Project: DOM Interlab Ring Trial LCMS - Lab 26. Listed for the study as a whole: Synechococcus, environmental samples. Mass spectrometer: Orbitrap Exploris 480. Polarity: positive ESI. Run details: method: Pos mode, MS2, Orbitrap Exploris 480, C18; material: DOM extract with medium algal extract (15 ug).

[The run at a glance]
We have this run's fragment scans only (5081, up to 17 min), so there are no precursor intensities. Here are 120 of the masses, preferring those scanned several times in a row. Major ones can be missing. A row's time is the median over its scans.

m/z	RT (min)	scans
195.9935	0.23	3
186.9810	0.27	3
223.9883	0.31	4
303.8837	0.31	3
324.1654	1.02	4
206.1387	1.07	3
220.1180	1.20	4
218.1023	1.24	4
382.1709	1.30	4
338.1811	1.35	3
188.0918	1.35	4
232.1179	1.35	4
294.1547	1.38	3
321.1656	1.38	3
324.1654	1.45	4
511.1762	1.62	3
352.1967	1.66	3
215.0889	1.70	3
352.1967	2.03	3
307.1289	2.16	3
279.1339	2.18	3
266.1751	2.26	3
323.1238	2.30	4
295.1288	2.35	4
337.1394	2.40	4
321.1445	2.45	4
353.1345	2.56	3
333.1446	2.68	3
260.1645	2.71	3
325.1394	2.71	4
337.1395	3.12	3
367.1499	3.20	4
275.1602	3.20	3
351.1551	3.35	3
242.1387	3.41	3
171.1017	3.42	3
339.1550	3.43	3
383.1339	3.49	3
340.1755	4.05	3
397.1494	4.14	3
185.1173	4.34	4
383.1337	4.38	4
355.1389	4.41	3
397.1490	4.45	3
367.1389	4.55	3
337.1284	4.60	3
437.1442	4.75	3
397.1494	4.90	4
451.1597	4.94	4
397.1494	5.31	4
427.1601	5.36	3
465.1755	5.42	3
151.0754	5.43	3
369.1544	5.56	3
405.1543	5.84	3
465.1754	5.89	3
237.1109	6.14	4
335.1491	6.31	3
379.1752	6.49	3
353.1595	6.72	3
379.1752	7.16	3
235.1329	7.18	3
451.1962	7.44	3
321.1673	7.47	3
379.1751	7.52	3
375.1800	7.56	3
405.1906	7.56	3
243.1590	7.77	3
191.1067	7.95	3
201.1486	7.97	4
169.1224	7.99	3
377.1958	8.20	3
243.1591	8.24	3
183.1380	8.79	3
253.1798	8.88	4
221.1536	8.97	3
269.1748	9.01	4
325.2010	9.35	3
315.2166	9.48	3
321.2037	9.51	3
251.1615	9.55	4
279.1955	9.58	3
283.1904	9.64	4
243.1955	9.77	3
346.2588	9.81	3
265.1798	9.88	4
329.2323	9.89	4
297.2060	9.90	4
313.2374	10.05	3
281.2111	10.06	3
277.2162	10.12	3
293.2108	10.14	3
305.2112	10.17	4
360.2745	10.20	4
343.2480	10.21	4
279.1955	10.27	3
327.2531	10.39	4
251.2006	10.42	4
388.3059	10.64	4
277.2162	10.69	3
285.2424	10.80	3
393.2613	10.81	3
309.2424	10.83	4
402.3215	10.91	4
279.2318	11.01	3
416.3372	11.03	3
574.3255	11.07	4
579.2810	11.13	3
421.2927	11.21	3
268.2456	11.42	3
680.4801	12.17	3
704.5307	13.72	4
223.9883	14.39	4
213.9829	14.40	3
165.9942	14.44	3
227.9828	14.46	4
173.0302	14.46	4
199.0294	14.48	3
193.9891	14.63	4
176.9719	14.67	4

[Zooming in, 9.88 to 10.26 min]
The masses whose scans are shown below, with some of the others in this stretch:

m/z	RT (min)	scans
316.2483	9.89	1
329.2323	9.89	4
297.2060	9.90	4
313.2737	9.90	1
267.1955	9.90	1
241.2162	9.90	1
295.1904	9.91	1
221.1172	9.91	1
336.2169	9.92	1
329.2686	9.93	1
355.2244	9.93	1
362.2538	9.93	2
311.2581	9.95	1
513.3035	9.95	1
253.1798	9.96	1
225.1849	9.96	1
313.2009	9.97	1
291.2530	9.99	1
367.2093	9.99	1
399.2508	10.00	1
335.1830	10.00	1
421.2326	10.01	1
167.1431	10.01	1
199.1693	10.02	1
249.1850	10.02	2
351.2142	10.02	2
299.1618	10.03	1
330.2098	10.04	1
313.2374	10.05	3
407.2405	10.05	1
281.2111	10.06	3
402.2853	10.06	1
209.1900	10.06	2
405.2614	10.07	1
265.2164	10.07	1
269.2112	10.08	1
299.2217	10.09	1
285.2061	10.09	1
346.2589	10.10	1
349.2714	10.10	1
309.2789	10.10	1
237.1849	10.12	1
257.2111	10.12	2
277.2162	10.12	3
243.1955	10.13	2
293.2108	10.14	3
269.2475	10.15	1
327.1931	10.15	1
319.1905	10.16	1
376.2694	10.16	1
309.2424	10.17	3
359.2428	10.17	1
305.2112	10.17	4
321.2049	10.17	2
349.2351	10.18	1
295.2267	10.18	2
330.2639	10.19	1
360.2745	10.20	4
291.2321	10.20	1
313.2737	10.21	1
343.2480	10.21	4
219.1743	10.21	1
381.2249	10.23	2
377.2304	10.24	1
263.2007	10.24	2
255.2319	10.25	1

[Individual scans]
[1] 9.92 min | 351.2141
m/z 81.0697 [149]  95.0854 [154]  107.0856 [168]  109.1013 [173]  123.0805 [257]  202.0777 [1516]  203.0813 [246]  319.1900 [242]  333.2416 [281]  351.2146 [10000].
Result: Tentative composition C18H32NaO5+.

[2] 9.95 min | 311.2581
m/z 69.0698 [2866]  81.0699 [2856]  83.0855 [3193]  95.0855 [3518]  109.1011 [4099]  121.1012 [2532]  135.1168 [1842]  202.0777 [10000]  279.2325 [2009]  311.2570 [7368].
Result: The ion is C19H35O3+. (p = 1.00).
Assigned peaks: 311.2570 C19H35O3+ (precursor) | 279.2325 C18H31O2+ | 135.1168 C10H15+ | 121.1012 C9H13+ | 109.1011 C8H13+ | 95.0855 C7H11+ | 83.0855 C6H11+ | 81.0699 C6H9+ | 69.0698 C5H9+

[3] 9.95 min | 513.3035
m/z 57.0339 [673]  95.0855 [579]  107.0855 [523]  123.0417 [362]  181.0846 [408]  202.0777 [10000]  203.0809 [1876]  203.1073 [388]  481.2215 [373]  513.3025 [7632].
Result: Fragments with one fitting formula: 107.0855 C8H11+, 95.0855 C7H11+, 57.0339 C3H5O+.

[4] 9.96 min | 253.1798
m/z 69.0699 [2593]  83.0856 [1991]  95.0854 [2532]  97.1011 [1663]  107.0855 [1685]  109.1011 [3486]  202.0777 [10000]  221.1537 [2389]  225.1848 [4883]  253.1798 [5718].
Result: The ion is C15H25O3+. (p = 1.00).
Assigned peaks: 253.1798 C15H25O3+ (precursor) | 225.1848 C14H25O2+ | 221.1537 C14H21O2+ | 109.1011 C8H13+ | 107.0855 C8H11+ | 97.1011 C7H13+ | 95.0854 C7H11+ | 83.0856 C6H11+ | 69.0699 C5H9+

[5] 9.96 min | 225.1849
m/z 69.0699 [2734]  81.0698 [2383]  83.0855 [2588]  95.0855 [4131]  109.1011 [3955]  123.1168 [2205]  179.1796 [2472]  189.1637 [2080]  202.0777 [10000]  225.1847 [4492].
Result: The ion is C14H25O2+. (p = 1.00).
Assigned peaks: 225.1847 C14H25O2+ (precursor) | 189.1637 C14H21+ | 179.1796 C13H23+ | 123.1168 C9H15+ | 109.1011 C8H13+ | 95.0855 C7H11+ | 83.0855 C6H11+ | 81.0698 C6H9+ | 69.0699 C5H9+

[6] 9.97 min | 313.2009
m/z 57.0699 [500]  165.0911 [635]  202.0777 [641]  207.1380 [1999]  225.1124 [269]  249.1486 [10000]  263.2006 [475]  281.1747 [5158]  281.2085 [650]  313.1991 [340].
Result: C17H29O5+; most likely C17H28O5 as [M+H]+. No structure assigned. (p = 0.87).
Assigned peaks: 313.1991 C17H29O5+ (precursor) | 281.1747 C16H25O4+ | 249.1486 C15H21O3+ | 207.1380 C13H19O2+ | 165.0911 C10H13O2+ | 57.0699 C4H9+

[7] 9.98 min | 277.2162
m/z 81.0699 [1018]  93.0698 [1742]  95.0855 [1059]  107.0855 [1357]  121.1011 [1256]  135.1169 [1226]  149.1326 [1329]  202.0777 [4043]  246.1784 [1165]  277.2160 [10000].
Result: The ion is C18H29O2+. (p = 1.00).
Assigned peaks: 277.2160 C18H29O2+ (precursor) | 149.1326 C11H17+ | 135.1169 C10H15+ | 121.1011 C9H13+ | 107.0855 C8H11+ | 95.0855 C7H11+ | 93.0698 C7H9+ | 81.0699 C6H9+

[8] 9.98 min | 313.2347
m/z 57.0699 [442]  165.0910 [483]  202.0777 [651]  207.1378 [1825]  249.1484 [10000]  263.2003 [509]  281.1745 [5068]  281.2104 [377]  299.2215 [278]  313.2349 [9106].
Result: Tentative composition C16H34NaO4+. This ion alone may not settle the call. Some main peaks are unassigned, so the spectrum may be mixed.

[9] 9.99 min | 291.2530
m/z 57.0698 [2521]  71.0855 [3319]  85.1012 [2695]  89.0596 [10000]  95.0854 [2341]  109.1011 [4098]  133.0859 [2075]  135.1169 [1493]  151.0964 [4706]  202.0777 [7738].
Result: C16H35O4+; most likely C16H34O4 as [M+H]+. No structure assigned. (p = 0.77).
Assigned peaks: 151.0964 C6H15O4+ | 135.1169 C10H15+ | 109.1011 C8H13+ | 95.0854 C7H11+ | 85.1012 C6H13+ | 71.0855 C5H11+ | 57.0698 C4H9+
Chance of each structure for C16H34O4 [M+H]+: 2-[2-(2-decoxyethoxy)ethoxy]ethanol, CCCCCCCCCCOCCOCCOCCO, p=0.37 | 2-[2-[2-(7-methylnonoxy)ethoxy]ethoxy]ethanol, CCC(C)CCCCCCOCCOCCOCCO, p=0.04 | 2-[2-[2-(3-methylnonoxy)ethoxy]ethoxy]ethanol, CCCCCCC(C)CCOCCOCCOCCO, p=0.04 | 2-[2-[2-(4-methylnonoxy)ethoxy]ethoxy]ethanol, CCCCCC(C)CCCOCCOCCOCCO, p=0.03 | 2-[2-[2-(6-methylnonoxy)ethoxy]ethoxy]ethanol, CCCC(C)CCCCCOCCOCCOCCO, p=0.03 | something else, p=0.49

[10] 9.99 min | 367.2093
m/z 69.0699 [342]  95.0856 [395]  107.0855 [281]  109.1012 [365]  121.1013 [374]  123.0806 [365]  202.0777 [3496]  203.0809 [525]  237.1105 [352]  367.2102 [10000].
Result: Tentative composition C18H32NaO6+. This ion alone may not settle the call.

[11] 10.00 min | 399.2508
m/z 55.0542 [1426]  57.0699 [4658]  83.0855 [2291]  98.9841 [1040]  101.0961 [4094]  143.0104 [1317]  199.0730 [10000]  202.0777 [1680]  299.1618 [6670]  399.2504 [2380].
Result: Best structure, with high confidence: Tri(butoxyethyl)phosphate, CCCCOCCOP(=O)(OCCOCCCC)OCCOCCCC (C18H39O7P, [M+H]+). (p = 0.97). Class: Organic phosphoric acids and derivatives.
Assigned peaks: 399.2504 C18H40O7P+ (precursor) | 299.1618 C12H28O6P+ (*OP(=O)(OCCOCCCC)OCCOCCCC) | 199.0730 C6H16O5P+ | 143.0104 C2H8O5P+ | 101.0961 C6H13O+ (*CCOCCCC) | 98.9841 H4O4P+ | 83.0855 C6H11+ | 57.0699 C4H9+ (*CCCC) | 55.0542 C4H7+
Chance of each structure for C18H39O7P [M+H]+: Tri(butoxyethyl)phosphate, CCCCOCCOP(=O)(OCCOCCCC)OCCOCCCC, p=0.97 | something else, p=0.03

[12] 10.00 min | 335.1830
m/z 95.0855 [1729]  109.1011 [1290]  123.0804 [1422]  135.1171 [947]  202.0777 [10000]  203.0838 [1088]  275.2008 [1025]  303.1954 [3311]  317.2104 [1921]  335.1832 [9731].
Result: Comes out with scan 6, and the two masses fit one molecule, C17H28O5, as [M+H]+ there and [M+Na]+ here. So this ion is probably C17H28NaO5+.

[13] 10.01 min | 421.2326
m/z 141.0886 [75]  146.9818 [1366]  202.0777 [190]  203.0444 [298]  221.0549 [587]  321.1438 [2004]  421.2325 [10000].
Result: Elutes with scan 11, and the two masses fit one molecule, C18H39O7P, as [M+H]+ there and [M+Na]+ here. The ion is then C18H39NaO7P+.
Assigned peaks: 421.2325 C18H39NaO7P+ (precursor) | 321.1438 C12H27NaO6P+ | 221.0549 C6H15NaO5P+ | 203.0444 C6H13NaO4P+ | 146.9818 C2H5NaO4P+
Chance of each structure for C18H39O7P [M+Na]+: Tri(butoxyethyl)phosphate, CCCCOCCOP(=O)(OCCOCCCC)OCCOCCCC, p=0.17 | something else, p=0.83

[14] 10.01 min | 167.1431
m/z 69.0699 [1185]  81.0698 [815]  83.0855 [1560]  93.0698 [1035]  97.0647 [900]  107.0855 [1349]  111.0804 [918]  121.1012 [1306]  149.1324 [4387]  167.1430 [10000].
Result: The ion is C11H19O+. (p = 1.00).
Assigned peaks: 167.1430 C11H19O+ (precursor) | 149.1324 C11H17+ | 121.1012 C9H13+ | 111.0804 C7H11O+ | 107.0855 C8H11+ | 97.0647 C6H9O+ | 93.0698 C7H9+ | 83.0855 C6H11+ | 81.0698 C6H9+ | 69.0699 C5H9+

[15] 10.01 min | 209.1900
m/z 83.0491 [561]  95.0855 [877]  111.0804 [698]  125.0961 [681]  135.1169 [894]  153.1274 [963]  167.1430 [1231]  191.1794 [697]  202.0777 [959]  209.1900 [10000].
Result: The ion is C14H25O+. (p = 1.00).
Assigned peaks: 209.1900 C14H25O+ (precursor) | 191.1794 C14H23+ | 167.1430 C11H19O+ | 153.1274 C10H17O+ | 135.1169 C10H15+ | 125.0961 C8H13O+ | 111.0804 C7H11O+ | 95.0855 C7H11+ | 83.0491 C5H7O+

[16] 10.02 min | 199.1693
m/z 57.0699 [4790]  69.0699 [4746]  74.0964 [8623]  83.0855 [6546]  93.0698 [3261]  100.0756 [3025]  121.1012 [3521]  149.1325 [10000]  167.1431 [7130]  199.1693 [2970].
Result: The ion is C12H23O2+. (p = 1.00).
Assigned peaks: 199.1693 C12H23O2+ (precursor) | 167.1431 C11H19O+ | 149.1325 C11H17+ | 121.1012 C9H13+ | 93.0698 C7H9+ | 83.0855 C6H11+ | 69.0699 C5H9+ | 57.0699 C4H9+

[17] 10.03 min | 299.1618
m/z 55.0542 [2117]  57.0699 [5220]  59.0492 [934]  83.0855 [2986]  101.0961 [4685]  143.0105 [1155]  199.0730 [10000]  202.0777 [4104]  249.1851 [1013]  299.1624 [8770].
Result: Tentative: Bis(2-butoxyethyl) hydrogen phosphate (C12H27O6P, [M+H]+), CCCCOCCOP(=O)(O)OCCOCCCC, or a close isomer.
Assigned peaks: 299.1624 C12H28O6P+ (precursor) | 199.0730 C6H16O5P+ | 143.0105 C2H8O5P+ | 101.0961 C6H13O+ | 83.0855 C6H11+ | 59.0492 C3H7O+ | 57.0699 C4H9+ | 55.0542 C4H7+

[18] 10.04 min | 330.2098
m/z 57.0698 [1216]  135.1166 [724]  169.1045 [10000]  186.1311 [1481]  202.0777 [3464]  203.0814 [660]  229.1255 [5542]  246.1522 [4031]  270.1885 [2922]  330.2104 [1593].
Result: C17H32NO3S+; most likely C17H31NO3S as [M+H]+. No structure assigned. (p = 0.90). Class: Carboxylic acids and derivatives.
Assigned peaks: 330.2104 C17H32NO3S+ (precursor) | 270.1885 C15H28NOS+ | 246.1522 C12H24NO2S+ | 229.1255 C12H21O2S+ | 186.1311 C10H20NS+ | 169.1045 C10H17S+ | 135.1166 C10H15+ | 57.0698 C4H9+

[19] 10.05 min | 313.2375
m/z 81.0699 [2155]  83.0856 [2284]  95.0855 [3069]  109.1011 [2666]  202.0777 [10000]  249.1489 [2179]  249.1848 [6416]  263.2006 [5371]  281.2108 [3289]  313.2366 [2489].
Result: The ion is C18H33O4+. (p = 1.00).
Assigned peaks: 313.2366 C18H33O4+ (precursor) | 281.2108 C17H29O3+ | 263.2006 C17H27O2+ | 249.1848 C16H25O2+ | 109.1011 C8H13+ | 95.0855 C7H11+ | 83.0856 C6H11+ | 81.0699 C6H9+

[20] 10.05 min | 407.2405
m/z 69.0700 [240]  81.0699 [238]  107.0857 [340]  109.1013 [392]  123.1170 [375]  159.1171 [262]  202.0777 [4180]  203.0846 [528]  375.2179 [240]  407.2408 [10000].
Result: Fragments with one fitting formula: 159.1171 C12H15+, 123.1170 C9H15+, 109.1013 C8H13+, 107.0857 C8H11+, 81.0699 C6H9+, 69.0700 C5H9+. Ranked ion formulas (unconfirmed): C21H36NaO6+ 0.10.

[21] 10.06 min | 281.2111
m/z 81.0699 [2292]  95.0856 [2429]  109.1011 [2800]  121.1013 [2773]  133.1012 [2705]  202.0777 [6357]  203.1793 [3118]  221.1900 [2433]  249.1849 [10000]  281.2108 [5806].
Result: The ion is C17H29O3+. (p = 1.00).
Assigned peaks: 281.2108 C17H29O3+ (precursor) | 249.1849 C16H25O2+ | 221.1900 C15H25O+ | 203.1793 C15H23+ | 133.1012 C10H13+ | 121.1013 C9H13+ | 109.1011 C8H13+ | 95.0856 C7H11+ | 81.0699 C6H9+

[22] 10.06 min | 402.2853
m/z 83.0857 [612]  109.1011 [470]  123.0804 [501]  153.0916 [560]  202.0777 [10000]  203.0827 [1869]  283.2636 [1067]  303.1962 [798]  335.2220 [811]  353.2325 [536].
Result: Fragments with one fitting formula: 123.0804 C8H11O+, 83.0857 C6H11+.

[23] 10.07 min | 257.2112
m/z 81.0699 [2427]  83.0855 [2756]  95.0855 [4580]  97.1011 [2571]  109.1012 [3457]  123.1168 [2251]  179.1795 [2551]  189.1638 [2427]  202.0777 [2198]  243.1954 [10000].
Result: C15H29O3+; most likely C15H28O3 as [M+H]+. No structure assigned. (p = 0.98).
Assigned peaks: 243.1954 C14H27O3+ | 189.1638 C14H21+ | 179.1795 C13H23+ | 123.1168 C9H15+ | 109.1012 C8H13+ | 97.1011 C7H13+ | 95.0855 C7H11+ | 83.0855 C6H11+ | 81.0699 C6H9+
Chance of each structure for C15H28O3 [M+H]+: methyl 12-oxotetradecanoate, CCC(=O)CCCCCCCCCCC(=O)OC, p=0.15 | something else, p=0.85

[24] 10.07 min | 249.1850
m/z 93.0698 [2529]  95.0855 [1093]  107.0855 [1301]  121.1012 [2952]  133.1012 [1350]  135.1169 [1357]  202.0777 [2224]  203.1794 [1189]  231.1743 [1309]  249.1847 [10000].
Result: The ion is C16H25O2+. (p = 1.00).
Assigned peaks: 249.1847 C16H25O2+ (precursor) | 231.1743 C16H23O+ | 203.1794 C15H23+ | 135.1169 C10H15+ | 133.1012 C10H13+ | 121.1012 C9H13+ | 107.0855 C8H11+ | 95.0855 C7H11+ | 93.0698 C7H9+

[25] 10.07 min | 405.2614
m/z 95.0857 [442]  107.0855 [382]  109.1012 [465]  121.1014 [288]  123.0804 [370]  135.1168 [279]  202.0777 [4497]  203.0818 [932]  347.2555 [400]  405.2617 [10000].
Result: Fragments with one fitting formula: 135.1168 C10H15+, 123.0804 C8H11O+, 121.1014 C9H13+, 109.1012 C8H13+, 107.0855 C8H11+, 95.0857 C7H11+. Ranked ion formulas (unconfirmed): C22H38NaO5+ 0.11.

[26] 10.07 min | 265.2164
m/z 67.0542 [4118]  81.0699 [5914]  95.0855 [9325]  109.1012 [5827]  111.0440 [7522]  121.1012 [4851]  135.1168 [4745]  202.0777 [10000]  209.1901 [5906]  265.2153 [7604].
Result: The ion is C17H29O2+. (p = 1.00).
Assigned peaks: 265.2153 C17H29O2+ (precursor) | 209.1901 C14H25O+ | 135.1168 C10H15+ | 121.1012 C9H13+ | 111.0440 C6H7O2+ | 109.1012 C8H13+ | 95.0855 C7H11+ | 81.0699 C6H9+ | 67.0542 C5H7+

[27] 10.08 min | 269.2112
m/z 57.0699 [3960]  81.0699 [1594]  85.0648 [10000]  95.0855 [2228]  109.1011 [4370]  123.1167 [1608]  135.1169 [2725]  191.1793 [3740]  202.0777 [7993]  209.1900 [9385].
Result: The ion is C16H29O3+. (p = 0.98).
Assigned peaks: 209.1900 C14H25O+ | 191.1793 C14H23+ | 135.1169 C10H15+ | 123.1167 C9H15+ | 109.1011 C8H13+ | 95.0855 C7H11+ | 85.0648 C5H9O+ | 81.0699 C6H9+ | 57.0699 C4H9+

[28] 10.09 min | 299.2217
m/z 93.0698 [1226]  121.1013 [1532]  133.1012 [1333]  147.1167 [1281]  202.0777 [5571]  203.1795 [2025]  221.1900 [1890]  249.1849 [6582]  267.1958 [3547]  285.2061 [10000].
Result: The ion is C17H31O4+. (p = 0.97).
Assigned peaks: 285.2061 C16H29O4+ | 267.1958 C16H27O3+ | 249.1849 C16H25O2+ | 221.1900 C15H25O+ | 203.1795 C15H23+ | 147.1167 C11H15+ | 133.1012 C10H13+ | 121.1013 C9H13+ | 93.0698 C7H9+

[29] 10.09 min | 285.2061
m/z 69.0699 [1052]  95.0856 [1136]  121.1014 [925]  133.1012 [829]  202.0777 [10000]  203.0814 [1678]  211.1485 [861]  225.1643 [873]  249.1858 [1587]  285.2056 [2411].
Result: Tentative composition C16H29O4+. This ion alone may not settle the call.

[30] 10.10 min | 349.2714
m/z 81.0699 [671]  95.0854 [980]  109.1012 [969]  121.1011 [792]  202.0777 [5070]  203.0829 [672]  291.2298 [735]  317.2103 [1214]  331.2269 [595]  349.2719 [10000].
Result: Fragments with one fitting formula: 121.1011 C9H13+, 109.1012 C8H13+, 95.0854 C7H11+, 81.0699 C6H9+.

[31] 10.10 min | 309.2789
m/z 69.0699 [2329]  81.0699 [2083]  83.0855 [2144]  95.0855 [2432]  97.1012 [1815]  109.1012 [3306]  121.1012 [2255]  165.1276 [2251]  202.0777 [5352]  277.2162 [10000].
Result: C20H37O2+; most likely C20H36O2 as [M+H]+. No structure assigned. (p = 0.94).
Assigned peaks: 165.1276 C11H17O+ | 121.1012 C9H13+ | 109.1012 C8H13+ | 97.1012 C7H13+ | 95.0855 C7H11+ | 83.0855 C6H11+ | 81.0699 C6H9+ | 69.0699 C5H9+

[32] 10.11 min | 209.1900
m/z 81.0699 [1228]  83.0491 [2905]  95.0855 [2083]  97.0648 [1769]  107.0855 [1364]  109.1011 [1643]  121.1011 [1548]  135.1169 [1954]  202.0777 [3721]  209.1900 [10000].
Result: The ion is C14H25O+. (p = 1.00).
Assigned peaks: 209.1900 C14H25O+ (precursor) | 135.1169 C10H15+ | 121.1011 C9H13+ | 109.1011 C8H13+ | 107.0855 C8H11+ | 97.0648 C6H9O+ | 95.0855 C7H11+ | 83.0491 C5H7O+ | 81.0699 C6H9+

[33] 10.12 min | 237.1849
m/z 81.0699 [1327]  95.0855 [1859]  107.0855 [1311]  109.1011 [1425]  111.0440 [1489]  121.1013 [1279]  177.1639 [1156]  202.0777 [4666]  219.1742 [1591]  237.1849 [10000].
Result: C15H25O2+; most likely C15H24O2 as [M+H]+. No structure assigned. (p = 0.93).
Assigned peaks: 237.1849 C15H25O2+ (precursor) | 219.1742 C15H23O+ | 177.1639 C13H21+ | 121.1013 C9H13+ | 111.0440 C6H7O2+ | 109.1011 C8H13+ | 107.0855 C8H11+ | 95.0855 C7H11+ | 81.0699 C6H9+

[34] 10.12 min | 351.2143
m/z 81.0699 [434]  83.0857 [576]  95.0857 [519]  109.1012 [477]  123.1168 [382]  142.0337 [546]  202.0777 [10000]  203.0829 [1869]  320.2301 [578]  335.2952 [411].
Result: Tentative composition C18H32NaO5+. A better scan would help confirm this. Some main peaks are unassigned, so the spectrum may be mixed.

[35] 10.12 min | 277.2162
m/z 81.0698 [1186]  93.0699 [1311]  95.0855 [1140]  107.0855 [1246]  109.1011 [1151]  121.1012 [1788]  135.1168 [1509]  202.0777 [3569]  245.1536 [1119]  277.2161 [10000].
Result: The ion is C18H29O2+. (p = 1.00).
Assigned peaks: 277.2161 C18H29O2+ (precursor) | 135.1168 C10H15+ | 121.1012 C9H13+ | 109.1011 C8H13+ | 107.0855 C8H11+ | 95.0855 C7H11+ | 93.0699 C7H9+ | 81.0698 C6H9+

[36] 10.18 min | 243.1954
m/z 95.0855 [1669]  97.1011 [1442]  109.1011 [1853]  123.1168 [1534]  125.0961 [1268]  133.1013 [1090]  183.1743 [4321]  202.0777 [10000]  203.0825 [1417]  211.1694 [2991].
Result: C14H27O3+; most likely C14H26O3 as [M+H]+. No structure assigned. (p = 0.86).
Assigned peaks: 211.1694 C13H23O2+ | 183.1743 C12H23O+ | 133.1013 C10H13+ | 125.0961 C8H13O+ | 123.1168 C9H15+ | 109.1011 C8H13+ | 97.1011 C7H13+ | 95.0855 C7H11+

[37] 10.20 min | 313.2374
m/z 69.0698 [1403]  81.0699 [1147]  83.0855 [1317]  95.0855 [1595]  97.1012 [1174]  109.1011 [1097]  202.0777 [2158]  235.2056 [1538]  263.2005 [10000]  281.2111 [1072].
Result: A weak lead: FA 17:2;O2 methyl ester, C18H32O4, [M+H]+. (p = 0.52).
Assigned peaks: 281.2111 C17H29O3+ | 263.2005 C17H27O2+ | 235.2056 C16H27O+ | 109.1011 C8H13+ | 97.1012 C7H13+ | 95.0855 C7H11+ | 83.0855 C6H11+ | 81.0699 C6H9+ | 69.0698 C5H9+

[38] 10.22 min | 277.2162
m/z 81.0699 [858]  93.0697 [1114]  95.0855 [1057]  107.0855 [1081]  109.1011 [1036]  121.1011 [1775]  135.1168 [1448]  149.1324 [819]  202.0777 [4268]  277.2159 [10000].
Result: The ion is C18H29O2+. Possibly formed in the source. (p = 1.00).
Assigned peaks: 277.2159 C18H29O2+ (precursor) | 149.1324 C11H17+ | 135.1168 C10H15+ | 121.1011 C9H13+ | 109.1011 C8H13+ | 107.0855 C8H11+ | 95.0855 C7H11+ | 93.0697 C7H9+ | 81.0699 C6H9+

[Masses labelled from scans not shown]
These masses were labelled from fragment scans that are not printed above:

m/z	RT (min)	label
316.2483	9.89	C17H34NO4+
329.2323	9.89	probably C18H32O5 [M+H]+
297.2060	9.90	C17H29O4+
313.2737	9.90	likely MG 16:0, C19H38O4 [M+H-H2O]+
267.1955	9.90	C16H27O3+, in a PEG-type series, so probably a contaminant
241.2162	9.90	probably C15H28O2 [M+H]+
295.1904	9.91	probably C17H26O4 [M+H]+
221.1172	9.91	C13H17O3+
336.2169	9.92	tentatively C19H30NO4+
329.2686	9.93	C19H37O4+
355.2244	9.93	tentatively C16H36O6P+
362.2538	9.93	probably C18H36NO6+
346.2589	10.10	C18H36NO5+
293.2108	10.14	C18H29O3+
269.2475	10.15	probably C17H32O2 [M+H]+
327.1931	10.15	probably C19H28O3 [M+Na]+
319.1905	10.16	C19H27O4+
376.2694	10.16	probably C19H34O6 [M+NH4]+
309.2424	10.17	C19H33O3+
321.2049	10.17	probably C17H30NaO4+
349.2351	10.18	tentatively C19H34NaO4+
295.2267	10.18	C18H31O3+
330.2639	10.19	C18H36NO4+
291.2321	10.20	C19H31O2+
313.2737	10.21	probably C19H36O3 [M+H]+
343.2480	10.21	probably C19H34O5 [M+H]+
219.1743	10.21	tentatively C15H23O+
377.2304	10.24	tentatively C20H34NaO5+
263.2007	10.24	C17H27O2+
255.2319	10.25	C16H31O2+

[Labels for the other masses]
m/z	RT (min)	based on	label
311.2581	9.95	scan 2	C19H35O3+
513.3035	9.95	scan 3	unknown
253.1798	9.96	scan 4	C15H25O3+
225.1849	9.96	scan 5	C14H25O2+, in a PEG-type series, so probably a contaminant
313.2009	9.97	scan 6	probably C17H28O5 [M+H]+
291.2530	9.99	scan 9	probably C16H34O4 [M+H]+
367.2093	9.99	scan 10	tentatively C18H32NaO6+
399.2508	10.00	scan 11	Tri(butoxyethyl)phosphate, C18H39O7P [M+H]+, usually a lab contaminant
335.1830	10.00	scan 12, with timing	probably [M+Na]+ of the molecule that gives 313.2009 (C17H28O5)
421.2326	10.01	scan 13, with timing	probably [M+Na]+ of the molecule that gives 399.2508 (Tri(butoxyethyl)phosphate), usually a lab contaminant
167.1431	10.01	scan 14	C11H19O+
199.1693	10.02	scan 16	C12H23O2+
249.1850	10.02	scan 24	C16H25O2+
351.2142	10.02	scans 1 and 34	tentatively C18H32NaO5+
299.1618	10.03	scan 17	tentatively Bis(2-butoxyethyl) hydrogen phosphate or an isomer, C12H27O6P [M+H]+, usually a lab contaminant
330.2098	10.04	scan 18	probably C17H31NO3S [M+H]+
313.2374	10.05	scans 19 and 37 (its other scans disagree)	tentatively FA 17:2;O2 methyl ester, C18H32O4 [M+H]+, though it lies in a PEG-type series
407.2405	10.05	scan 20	unknown
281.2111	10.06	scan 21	C17H29O3+
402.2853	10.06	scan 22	unknown
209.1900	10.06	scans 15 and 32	C14H25O+
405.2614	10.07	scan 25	unknown
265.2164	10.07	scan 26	C17H29O2+
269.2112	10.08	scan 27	C16H29O3+, in a PEG-type series, so probably a contaminant
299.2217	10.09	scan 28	C17H31O4+
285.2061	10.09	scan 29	tentatively C16H29O4+
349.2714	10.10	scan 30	unknown
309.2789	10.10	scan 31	probably C20H36O2 [M+H]+
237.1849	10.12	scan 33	probably C15H24O2 [M+H]+
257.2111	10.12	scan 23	probably C15H28O3 [M+H]+
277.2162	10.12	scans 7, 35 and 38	C18H29O2+
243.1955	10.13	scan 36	probably C14H26O3 [M+H]+
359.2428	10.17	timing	probably [M+H]+ of the molecule that gives 376.2694 (C19H34O6)
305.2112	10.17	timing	probably [M+H]+ of the molecule that gives 327.1931 (C19H28O3)
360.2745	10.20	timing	probably [M+NH4]+ of the molecule that gives 343.2480 (C19H34O5)
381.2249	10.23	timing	probably [M+Na]+ of the molecule that gives 376.2694 (C19H34O6)

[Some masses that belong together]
- At 9.97 min, 2 masses probably come from one molecule, C17H28O5: 313.2009 [M+H]+ and 335.1830 [M+Na]+.
- At 10.00 min, 2 masses probably come from one molecule, Tri(butoxyethyl)phosphate (C18H39O7P), usually a lab contaminant: 399.2508 [M+H]+ and 421.2326 [M+Na]+.
- At 10.15 min, 2 masses probably come from one molecule, C19H28O3: 327.1931 [M+Na]+ and 305.2112 [M+H]+.
- At 10.16 min, 3 masses probably come from one molecule, C19H34O6: 376.2694 [M+NH4]+, 359.2428 [M+H]+ and 381.2249 [M+Na]+.
- At 10.21 min, 2 masses probably come from one molecule, C19H34O5: 343.2480 [M+H]+ and 360.2745 [M+NH4]+.